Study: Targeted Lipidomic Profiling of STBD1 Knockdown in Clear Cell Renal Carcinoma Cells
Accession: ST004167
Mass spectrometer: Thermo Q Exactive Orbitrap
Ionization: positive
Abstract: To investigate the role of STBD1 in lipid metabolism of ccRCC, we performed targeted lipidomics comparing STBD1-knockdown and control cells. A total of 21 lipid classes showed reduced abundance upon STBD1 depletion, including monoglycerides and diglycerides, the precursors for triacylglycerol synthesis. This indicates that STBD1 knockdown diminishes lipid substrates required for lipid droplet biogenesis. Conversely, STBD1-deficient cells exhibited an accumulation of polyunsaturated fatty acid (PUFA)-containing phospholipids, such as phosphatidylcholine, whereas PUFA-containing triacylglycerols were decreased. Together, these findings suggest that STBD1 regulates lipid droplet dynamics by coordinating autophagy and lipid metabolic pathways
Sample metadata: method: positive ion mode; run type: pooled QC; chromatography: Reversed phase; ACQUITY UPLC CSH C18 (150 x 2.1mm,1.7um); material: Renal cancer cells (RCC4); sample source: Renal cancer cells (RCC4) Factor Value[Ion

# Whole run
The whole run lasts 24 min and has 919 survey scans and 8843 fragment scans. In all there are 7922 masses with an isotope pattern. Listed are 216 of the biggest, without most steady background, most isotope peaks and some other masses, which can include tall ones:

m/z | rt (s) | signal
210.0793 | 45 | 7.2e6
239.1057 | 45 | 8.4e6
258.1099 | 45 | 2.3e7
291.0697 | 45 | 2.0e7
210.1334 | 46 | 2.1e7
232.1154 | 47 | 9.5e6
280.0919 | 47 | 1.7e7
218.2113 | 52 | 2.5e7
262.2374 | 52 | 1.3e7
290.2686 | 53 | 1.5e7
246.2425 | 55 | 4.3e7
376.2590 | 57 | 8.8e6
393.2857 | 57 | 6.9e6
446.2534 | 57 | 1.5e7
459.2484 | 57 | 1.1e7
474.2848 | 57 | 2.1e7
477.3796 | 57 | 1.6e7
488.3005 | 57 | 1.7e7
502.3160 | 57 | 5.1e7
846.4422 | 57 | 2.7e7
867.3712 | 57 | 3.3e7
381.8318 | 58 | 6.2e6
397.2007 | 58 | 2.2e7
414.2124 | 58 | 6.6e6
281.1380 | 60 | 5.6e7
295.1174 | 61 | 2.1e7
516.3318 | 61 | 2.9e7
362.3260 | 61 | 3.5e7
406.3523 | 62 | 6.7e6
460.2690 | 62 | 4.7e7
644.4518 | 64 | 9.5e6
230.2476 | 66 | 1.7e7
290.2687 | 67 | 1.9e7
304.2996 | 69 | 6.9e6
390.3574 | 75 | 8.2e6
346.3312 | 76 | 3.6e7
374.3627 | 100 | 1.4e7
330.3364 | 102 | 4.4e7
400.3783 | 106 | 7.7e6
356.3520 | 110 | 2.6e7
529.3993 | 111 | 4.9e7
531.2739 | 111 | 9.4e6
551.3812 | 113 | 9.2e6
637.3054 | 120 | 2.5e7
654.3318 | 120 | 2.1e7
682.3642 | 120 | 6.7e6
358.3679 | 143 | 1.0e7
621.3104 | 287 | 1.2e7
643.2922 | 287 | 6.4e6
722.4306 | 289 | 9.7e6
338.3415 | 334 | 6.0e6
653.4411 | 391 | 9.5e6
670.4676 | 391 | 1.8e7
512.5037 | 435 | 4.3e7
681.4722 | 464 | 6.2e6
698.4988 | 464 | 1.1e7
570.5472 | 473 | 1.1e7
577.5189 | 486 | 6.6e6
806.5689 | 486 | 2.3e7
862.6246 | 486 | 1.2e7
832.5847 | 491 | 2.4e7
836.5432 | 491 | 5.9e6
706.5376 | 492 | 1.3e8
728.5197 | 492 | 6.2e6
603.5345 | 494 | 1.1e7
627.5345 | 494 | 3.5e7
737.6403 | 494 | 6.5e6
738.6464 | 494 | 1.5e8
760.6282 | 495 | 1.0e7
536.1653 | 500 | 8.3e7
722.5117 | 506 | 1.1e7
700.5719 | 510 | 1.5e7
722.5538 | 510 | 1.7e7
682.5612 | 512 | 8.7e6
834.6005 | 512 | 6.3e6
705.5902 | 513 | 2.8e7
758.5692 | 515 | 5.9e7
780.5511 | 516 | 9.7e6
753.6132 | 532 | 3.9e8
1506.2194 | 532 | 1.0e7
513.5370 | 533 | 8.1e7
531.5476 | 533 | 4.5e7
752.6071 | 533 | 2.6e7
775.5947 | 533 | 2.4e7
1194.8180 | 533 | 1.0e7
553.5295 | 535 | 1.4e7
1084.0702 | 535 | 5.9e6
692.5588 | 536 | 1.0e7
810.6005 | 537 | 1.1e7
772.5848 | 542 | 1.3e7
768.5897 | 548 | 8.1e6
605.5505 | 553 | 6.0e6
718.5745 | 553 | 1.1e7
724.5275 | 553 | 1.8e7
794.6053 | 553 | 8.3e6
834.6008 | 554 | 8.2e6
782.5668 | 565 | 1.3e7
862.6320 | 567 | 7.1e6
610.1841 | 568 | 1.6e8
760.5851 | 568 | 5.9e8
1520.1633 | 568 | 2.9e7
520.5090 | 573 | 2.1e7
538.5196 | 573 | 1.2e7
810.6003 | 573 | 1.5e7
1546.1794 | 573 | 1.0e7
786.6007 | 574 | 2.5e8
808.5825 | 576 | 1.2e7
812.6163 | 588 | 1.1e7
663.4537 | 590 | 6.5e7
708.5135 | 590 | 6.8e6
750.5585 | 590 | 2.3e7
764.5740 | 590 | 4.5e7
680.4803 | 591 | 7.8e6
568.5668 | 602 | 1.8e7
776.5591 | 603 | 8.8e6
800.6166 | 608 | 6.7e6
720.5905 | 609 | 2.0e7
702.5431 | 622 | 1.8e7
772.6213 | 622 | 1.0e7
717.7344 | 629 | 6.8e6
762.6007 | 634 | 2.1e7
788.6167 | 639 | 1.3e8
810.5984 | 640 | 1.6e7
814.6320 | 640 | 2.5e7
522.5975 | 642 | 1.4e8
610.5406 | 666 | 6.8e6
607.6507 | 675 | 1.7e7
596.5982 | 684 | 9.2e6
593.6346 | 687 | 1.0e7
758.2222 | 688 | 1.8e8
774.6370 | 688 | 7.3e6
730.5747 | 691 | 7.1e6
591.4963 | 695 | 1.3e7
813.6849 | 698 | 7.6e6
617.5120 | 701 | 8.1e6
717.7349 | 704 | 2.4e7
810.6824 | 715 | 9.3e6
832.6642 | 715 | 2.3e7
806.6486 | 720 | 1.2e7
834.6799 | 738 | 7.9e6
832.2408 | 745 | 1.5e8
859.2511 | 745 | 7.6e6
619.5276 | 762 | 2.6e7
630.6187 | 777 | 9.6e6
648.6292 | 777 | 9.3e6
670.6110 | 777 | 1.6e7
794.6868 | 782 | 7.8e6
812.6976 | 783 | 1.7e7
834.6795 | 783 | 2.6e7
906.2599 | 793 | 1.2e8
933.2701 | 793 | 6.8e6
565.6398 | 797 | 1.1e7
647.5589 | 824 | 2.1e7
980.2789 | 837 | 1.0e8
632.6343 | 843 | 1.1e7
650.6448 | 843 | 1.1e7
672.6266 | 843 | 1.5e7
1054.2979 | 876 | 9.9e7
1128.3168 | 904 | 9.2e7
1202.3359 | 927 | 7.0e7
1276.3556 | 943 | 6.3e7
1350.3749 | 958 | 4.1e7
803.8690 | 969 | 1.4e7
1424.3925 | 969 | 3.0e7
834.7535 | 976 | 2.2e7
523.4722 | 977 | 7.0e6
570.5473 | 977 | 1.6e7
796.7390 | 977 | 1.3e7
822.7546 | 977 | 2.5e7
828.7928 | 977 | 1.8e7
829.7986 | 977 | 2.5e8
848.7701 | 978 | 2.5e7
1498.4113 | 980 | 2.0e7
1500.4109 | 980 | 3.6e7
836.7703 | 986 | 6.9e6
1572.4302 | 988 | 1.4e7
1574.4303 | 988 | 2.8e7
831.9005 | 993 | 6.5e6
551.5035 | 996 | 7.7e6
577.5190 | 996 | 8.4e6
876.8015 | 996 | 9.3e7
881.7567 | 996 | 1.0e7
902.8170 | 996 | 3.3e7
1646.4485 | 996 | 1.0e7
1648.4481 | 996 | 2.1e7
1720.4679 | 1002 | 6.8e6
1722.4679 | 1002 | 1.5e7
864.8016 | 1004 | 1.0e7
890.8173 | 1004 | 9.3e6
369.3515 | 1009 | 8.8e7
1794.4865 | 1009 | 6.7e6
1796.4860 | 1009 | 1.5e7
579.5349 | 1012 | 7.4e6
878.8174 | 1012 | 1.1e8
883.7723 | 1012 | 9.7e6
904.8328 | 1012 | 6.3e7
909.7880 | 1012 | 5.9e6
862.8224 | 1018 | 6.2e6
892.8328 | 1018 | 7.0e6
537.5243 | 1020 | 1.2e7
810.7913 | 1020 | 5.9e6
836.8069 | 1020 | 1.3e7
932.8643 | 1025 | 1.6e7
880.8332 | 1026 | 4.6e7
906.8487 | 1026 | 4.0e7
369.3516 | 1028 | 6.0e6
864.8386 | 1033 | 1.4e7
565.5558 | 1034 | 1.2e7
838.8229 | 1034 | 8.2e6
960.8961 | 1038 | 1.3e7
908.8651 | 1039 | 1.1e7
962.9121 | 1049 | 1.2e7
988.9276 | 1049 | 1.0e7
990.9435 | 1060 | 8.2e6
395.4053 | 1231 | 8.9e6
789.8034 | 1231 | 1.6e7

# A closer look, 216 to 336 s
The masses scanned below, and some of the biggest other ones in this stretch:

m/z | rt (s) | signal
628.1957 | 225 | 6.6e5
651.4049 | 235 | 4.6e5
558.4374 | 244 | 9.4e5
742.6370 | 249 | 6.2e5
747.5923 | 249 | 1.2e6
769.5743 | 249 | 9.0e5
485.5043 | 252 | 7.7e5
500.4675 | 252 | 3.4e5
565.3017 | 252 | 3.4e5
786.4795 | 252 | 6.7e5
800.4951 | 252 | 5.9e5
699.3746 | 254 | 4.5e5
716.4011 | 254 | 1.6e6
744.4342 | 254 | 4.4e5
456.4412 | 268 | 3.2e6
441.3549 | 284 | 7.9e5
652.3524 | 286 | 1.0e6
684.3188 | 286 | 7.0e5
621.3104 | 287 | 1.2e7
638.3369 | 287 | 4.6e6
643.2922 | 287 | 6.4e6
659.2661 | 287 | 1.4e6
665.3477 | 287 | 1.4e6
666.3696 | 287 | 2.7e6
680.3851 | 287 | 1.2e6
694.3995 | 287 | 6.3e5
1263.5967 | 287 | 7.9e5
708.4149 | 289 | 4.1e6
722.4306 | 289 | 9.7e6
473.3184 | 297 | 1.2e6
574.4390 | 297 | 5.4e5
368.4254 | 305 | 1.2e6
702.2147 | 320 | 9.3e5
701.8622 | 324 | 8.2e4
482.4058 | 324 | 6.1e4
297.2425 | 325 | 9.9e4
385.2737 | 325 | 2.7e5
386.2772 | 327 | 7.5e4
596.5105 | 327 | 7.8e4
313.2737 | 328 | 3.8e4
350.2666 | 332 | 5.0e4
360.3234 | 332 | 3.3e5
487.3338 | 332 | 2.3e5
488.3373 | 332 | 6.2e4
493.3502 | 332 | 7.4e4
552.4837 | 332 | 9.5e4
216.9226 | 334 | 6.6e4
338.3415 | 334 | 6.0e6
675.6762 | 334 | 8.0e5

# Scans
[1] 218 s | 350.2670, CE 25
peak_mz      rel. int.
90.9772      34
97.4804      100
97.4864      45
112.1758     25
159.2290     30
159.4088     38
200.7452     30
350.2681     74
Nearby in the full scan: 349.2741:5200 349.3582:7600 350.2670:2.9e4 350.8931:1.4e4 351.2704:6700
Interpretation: Best ion formula, uncertain: C19H37NNaO3+. Another ion of the same compound would help confirm this. Some main peaks are unassigned, so the spectrum may be mixed.

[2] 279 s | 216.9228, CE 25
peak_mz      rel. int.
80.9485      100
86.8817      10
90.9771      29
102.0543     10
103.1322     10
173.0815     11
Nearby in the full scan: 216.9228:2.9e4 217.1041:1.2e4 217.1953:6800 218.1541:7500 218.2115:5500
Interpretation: Reads as salt cluster ion (C2H2O4ClNa4+). Estimated probability 0.97.

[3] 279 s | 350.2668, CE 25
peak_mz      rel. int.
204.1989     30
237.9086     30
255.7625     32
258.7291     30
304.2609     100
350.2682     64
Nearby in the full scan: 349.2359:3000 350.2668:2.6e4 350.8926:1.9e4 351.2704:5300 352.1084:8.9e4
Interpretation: Best ion formula, uncertain: C19H37NNaO3+.

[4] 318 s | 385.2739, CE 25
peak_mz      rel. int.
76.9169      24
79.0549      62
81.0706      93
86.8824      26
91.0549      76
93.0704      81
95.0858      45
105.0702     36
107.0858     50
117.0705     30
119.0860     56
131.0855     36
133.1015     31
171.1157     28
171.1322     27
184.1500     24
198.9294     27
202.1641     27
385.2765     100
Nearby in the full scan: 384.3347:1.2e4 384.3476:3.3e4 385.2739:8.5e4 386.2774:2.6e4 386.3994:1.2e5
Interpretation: Composition C25H37O3+; not identified further. May be an in-source fragment. Estimated probability 0.98.
Peak formulas, by exact mass: m/z 79.0549 C6H7+; m/z 81.0706 C6H9+; m/z 91.0549 C7H7+; m/z 93.0704 C7H9+; m/z 95.0858 C7H11+; m/z 105.0702 C8H9+; m/z 107.0858 C8H11+; m/z 117.0705 C9H9+; m/z 119.0860 C9H11+; m/z 131.0855 C10H11+; m/z 133.1015 C10H13+; m/z 385.2765 precursor

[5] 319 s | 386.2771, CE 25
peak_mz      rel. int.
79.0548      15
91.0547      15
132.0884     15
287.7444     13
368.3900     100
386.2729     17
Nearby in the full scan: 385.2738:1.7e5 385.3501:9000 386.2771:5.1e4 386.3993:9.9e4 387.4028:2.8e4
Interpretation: Composition C25H37O3+; not identified further. What was isolated is the M+1 isotope of that ion. The spectrum may be mixed.

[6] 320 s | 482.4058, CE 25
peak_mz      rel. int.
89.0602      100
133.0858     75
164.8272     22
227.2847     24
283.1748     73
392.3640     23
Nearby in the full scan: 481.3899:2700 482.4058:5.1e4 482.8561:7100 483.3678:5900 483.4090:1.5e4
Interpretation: Ion C25H56NO7+, likely [M+NH4]+ of C25H52O7; structure open. Estimated probability 0.87. Class: Organooxygen compounds. This scan alone may not settle the call.
Structure candidates for C25H52O7 [M+NH4]+, most likely first: 0.25 CCCCCCCCCCCCCOCCOCCOCCOCCOCCOCCO; 0.05 CCCCCCCCCCCC(C)OCCOCCOCCOCCOCCOCCO (in silico); 0.70 not listed

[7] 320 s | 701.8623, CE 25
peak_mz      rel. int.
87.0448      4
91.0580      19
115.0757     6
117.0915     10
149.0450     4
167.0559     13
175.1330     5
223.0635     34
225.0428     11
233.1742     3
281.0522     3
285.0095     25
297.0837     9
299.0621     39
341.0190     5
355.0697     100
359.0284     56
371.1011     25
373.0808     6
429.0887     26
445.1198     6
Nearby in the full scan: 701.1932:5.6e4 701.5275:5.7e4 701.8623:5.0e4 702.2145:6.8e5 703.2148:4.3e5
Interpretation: Reads as siloxane background ion. Estimated probability 0.95. The spectrum may be mixed.

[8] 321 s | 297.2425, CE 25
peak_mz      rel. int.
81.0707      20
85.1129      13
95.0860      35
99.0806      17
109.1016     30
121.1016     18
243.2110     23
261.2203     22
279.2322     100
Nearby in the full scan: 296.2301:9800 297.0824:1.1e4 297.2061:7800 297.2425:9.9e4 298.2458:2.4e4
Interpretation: Composition C18H33O3+; not identified further. Estimated probability 1.00.
Peak formulas, by exact mass: m/z 81.0707 C6H9+; m/z 95.0860 C7H11+; m/z 99.0806 C6H11O+; m/z 109.1016 C8H13+; m/z 121.1016 C9H13+; m/z 243.2110 C18H27+; m/z 279.2322 C18H31O2+

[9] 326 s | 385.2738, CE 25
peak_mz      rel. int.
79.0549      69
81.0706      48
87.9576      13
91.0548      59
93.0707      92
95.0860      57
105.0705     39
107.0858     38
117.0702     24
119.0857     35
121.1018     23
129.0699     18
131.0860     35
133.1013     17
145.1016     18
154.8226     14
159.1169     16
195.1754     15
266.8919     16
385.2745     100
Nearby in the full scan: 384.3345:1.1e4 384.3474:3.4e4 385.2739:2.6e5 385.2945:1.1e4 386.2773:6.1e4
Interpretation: Composition C25H37O3+; not identified further. May be an in-source fragment. Estimated probability 1.00.
Peak formulas, by exact mass: m/z 79.0549 C6H7+; m/z 81.0706 C6H9+; m/z 91.0548 C7H7+; m/z 93.0707 C7H9+; m/z 95.0860 C7H11+; m/z 105.0705 C8H9+; m/z 107.0858 C8H11+; m/z 117.0702 C9H9+; m/z 119.0857 C9H11+; m/z 121.1018 C9H13+; m/z 129.0699 C10H9+; m/z 131.0860 C10H11+; m/z 133.1013 C10H13+; m/z 145.1016 C11H13+; m/z 159.1169 C12H15+; m/z 195.1754 C13H23O+; m/z 385.2745 precursor

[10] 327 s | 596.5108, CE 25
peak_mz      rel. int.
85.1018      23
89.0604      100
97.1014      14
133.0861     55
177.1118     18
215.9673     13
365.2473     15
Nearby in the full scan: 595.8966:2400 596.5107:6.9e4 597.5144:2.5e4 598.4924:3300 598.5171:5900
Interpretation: [M+NH4]+ of C32H66O8; a weak lead is CCCCCCCCCCCCCCCCCCOCCOCCOCCOCCOCCOCCOCCO or something close to it. Estimated probability 0.62. Class: Organooxygen compounds.
Peak formulas, by exact mass: m/z 85.1018 C6H13+; m/z 97.1014 C7H13+

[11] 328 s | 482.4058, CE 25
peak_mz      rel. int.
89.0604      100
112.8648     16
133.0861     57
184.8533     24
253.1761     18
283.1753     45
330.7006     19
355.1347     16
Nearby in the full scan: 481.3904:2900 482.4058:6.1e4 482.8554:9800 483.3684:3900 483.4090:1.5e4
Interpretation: Ion C25H56NO7+, likely [M+NH4]+ of C25H52O7; structure open. Estimated probability 0.95. Class: Organooxygen compounds.

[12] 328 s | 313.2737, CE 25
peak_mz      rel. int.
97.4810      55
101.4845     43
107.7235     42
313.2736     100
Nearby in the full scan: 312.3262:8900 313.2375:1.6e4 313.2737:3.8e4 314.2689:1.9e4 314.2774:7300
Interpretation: Best ion formula, uncertain: C19H37O3+. This scan alone may not settle the call. Some main peaks are unassigned, so the spectrum may be mixed.

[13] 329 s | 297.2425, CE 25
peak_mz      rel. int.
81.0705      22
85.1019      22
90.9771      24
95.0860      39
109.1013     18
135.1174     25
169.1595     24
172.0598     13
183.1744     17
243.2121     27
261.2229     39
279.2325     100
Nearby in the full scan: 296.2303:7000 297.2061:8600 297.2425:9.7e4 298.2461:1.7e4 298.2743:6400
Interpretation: Composition C18H33O3+; not identified further. Estimated probability 1.00.
Peak formulas, by exact mass: m/z 81.0705 C6H9+; m/z 85.1019 C6H13+; m/z 95.0860 C7H11+; m/z 109.1013 C8H13+; m/z 135.1174 C10H15+; m/z 169.1595 C11H21O+; m/z 183.1744 C12H23O+; m/z 243.2121 C18H27+; m/z 261.2229 C18H29O+; m/z 279.2325 C18H31O2+

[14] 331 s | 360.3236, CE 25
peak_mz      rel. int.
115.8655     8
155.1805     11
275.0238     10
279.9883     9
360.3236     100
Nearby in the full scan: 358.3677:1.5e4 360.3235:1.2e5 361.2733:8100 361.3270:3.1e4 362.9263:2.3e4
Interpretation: Composition C22H43NNaO+; not identified further. Another ion of the same compound would help confirm this.

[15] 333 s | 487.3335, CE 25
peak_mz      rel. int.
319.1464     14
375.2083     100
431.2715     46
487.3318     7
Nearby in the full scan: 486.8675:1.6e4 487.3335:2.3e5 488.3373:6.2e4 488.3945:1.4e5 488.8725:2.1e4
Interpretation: Ion C30H48O3P+, likely [M+H]+ of C30H47O3P; structure open.

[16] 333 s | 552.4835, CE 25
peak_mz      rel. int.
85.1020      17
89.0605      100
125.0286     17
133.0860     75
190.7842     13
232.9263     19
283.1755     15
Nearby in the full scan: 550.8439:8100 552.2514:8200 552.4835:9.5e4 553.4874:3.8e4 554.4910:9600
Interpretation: [M+NH4]+ of C30H62O7; a weak lead is CCCCCCCCCCCCCCCCCCOCCOCCOCCOCCOCCOCCO or something close to it. Estimated probability 0.53. Class: Organooxygen compounds.
Peak formulas, by exact mass: m/z 85.1020 C6H13+; m/z 283.1755 C12H27O7+

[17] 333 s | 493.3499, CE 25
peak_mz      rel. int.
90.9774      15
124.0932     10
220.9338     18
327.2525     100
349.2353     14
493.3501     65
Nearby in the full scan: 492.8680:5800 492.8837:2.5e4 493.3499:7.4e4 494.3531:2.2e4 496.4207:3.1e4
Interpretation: Best ion formula, uncertain: C27H50NaO6+.
Peak formulas, by exact mass: m/z 327.2525 C17H36NaO4+; m/z 493.3501 precursor

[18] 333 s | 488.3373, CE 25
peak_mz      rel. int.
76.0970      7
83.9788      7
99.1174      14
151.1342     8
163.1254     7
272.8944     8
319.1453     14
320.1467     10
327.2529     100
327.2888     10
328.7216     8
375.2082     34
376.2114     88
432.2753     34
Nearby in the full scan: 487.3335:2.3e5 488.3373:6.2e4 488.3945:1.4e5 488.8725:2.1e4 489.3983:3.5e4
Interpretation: Composition C30H48O3P+; not identified further. What was isolated is the M+1 isotope of that ion. The spectrum may be mixed.

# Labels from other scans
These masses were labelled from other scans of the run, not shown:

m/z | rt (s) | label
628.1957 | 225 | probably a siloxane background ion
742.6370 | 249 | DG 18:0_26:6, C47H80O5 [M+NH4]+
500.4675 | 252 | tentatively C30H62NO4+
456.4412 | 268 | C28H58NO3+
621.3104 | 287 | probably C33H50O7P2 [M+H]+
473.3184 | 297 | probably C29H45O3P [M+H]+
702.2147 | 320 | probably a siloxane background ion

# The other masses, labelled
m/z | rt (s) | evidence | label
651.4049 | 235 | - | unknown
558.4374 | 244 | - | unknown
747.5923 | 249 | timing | probably [M+Na]+ of the molecule that gives 742.6370 (DG 18:0_26:6)
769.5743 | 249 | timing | probably [M+2Na-H]+ of the molecule that gives 742.6370 (DG 18:0_26:6)
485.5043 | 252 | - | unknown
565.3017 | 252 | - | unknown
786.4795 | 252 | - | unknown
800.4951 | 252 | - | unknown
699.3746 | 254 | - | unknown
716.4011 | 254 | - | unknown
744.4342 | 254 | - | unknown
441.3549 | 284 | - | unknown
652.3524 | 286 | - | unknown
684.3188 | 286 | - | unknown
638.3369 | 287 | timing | probably [M+NH4]+ of the molecule that gives 621.3104 (C33H50O7P2)
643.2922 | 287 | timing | probably [M+Na]+ of the molecule that gives 621.3104 (C33H50O7P2)
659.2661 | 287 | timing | probably [M+K]+ of the molecule that gives 621.3104 (C33H50O7P2)
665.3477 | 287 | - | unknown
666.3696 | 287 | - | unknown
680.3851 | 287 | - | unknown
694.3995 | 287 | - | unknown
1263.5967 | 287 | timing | probably [2M+Na]+ of the molecule that gives 621.3104 (C33H50O7P2)
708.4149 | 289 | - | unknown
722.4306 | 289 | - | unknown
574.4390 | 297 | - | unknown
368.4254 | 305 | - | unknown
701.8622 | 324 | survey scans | probably an isotope peak of 701.1935
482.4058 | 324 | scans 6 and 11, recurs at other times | probably C25H52O7 [M+NH4]+ (perhaps background, or a peak's tail)
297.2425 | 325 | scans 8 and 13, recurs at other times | C18H33O3+ (perhaps background, or a peak's tail)
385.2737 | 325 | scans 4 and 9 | C25H37O3+
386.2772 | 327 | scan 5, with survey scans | probably an isotope peak of 385.2737
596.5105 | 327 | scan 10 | tentatively CCCCCCCCCCCCCCCCCCOCCOCCOCCOCCOCCOCCOCCO or an isomer, C32H66O8 [M+NH4]+, usually a lab contaminant
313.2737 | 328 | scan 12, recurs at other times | tentatively C19H37O3+ (the spectrum may be mixed) (perhaps background, or a peak's tail)
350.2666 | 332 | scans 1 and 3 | tentatively C19H37NNaO3+ (the spectrum may be mixed)
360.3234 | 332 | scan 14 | probably C22H43NNaO+, which with 338.3415 and 675.6762 fits [M+Na]+ of C22H43NO
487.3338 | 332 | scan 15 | probably C30H47O3P [M+H]+
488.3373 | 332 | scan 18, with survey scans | probably an isotope peak of 487.3338
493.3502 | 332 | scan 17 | tentatively C27H50NaO6+
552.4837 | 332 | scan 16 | tentatively CCCCCCCCCCCCCCCCCCOCCOCCOCCOCCOCCOCCO or an isomer, C30H62O7 [M+NH4]+, usually a lab contaminant
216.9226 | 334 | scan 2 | probably a salt cluster ion
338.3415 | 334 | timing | probably [M+H]+ of the molecule that gives 360.3234 (C22H43NO)
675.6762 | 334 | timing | probably [2M+H]+ of the molecule that gives 360.3234 (C22H43NO)

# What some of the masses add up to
- At 249 s, 3 masses probably come from one molecule, DG 18:0_26:6 (C47H80O5): 742.6370 [M+NH4]+, 747.5923 [M+Na]+ and 769.5743 [M+2Na-H]+.
- At 287 s, 5 masses probably come from one molecule, C33H50O7P2: 621.3104 [M+H]+, 643.2922 [M+Na]+, 638.3369 [M+NH4]+, 659.2661 [M+K]+ and 1263.5967 [2M+Na]+.
- At 332 s, 3 masses probably come from one molecule, C22H43NO: 360.3234 [M+Na]+, 338.3415 [M+H]+ and 675.6762 [2M+H]+.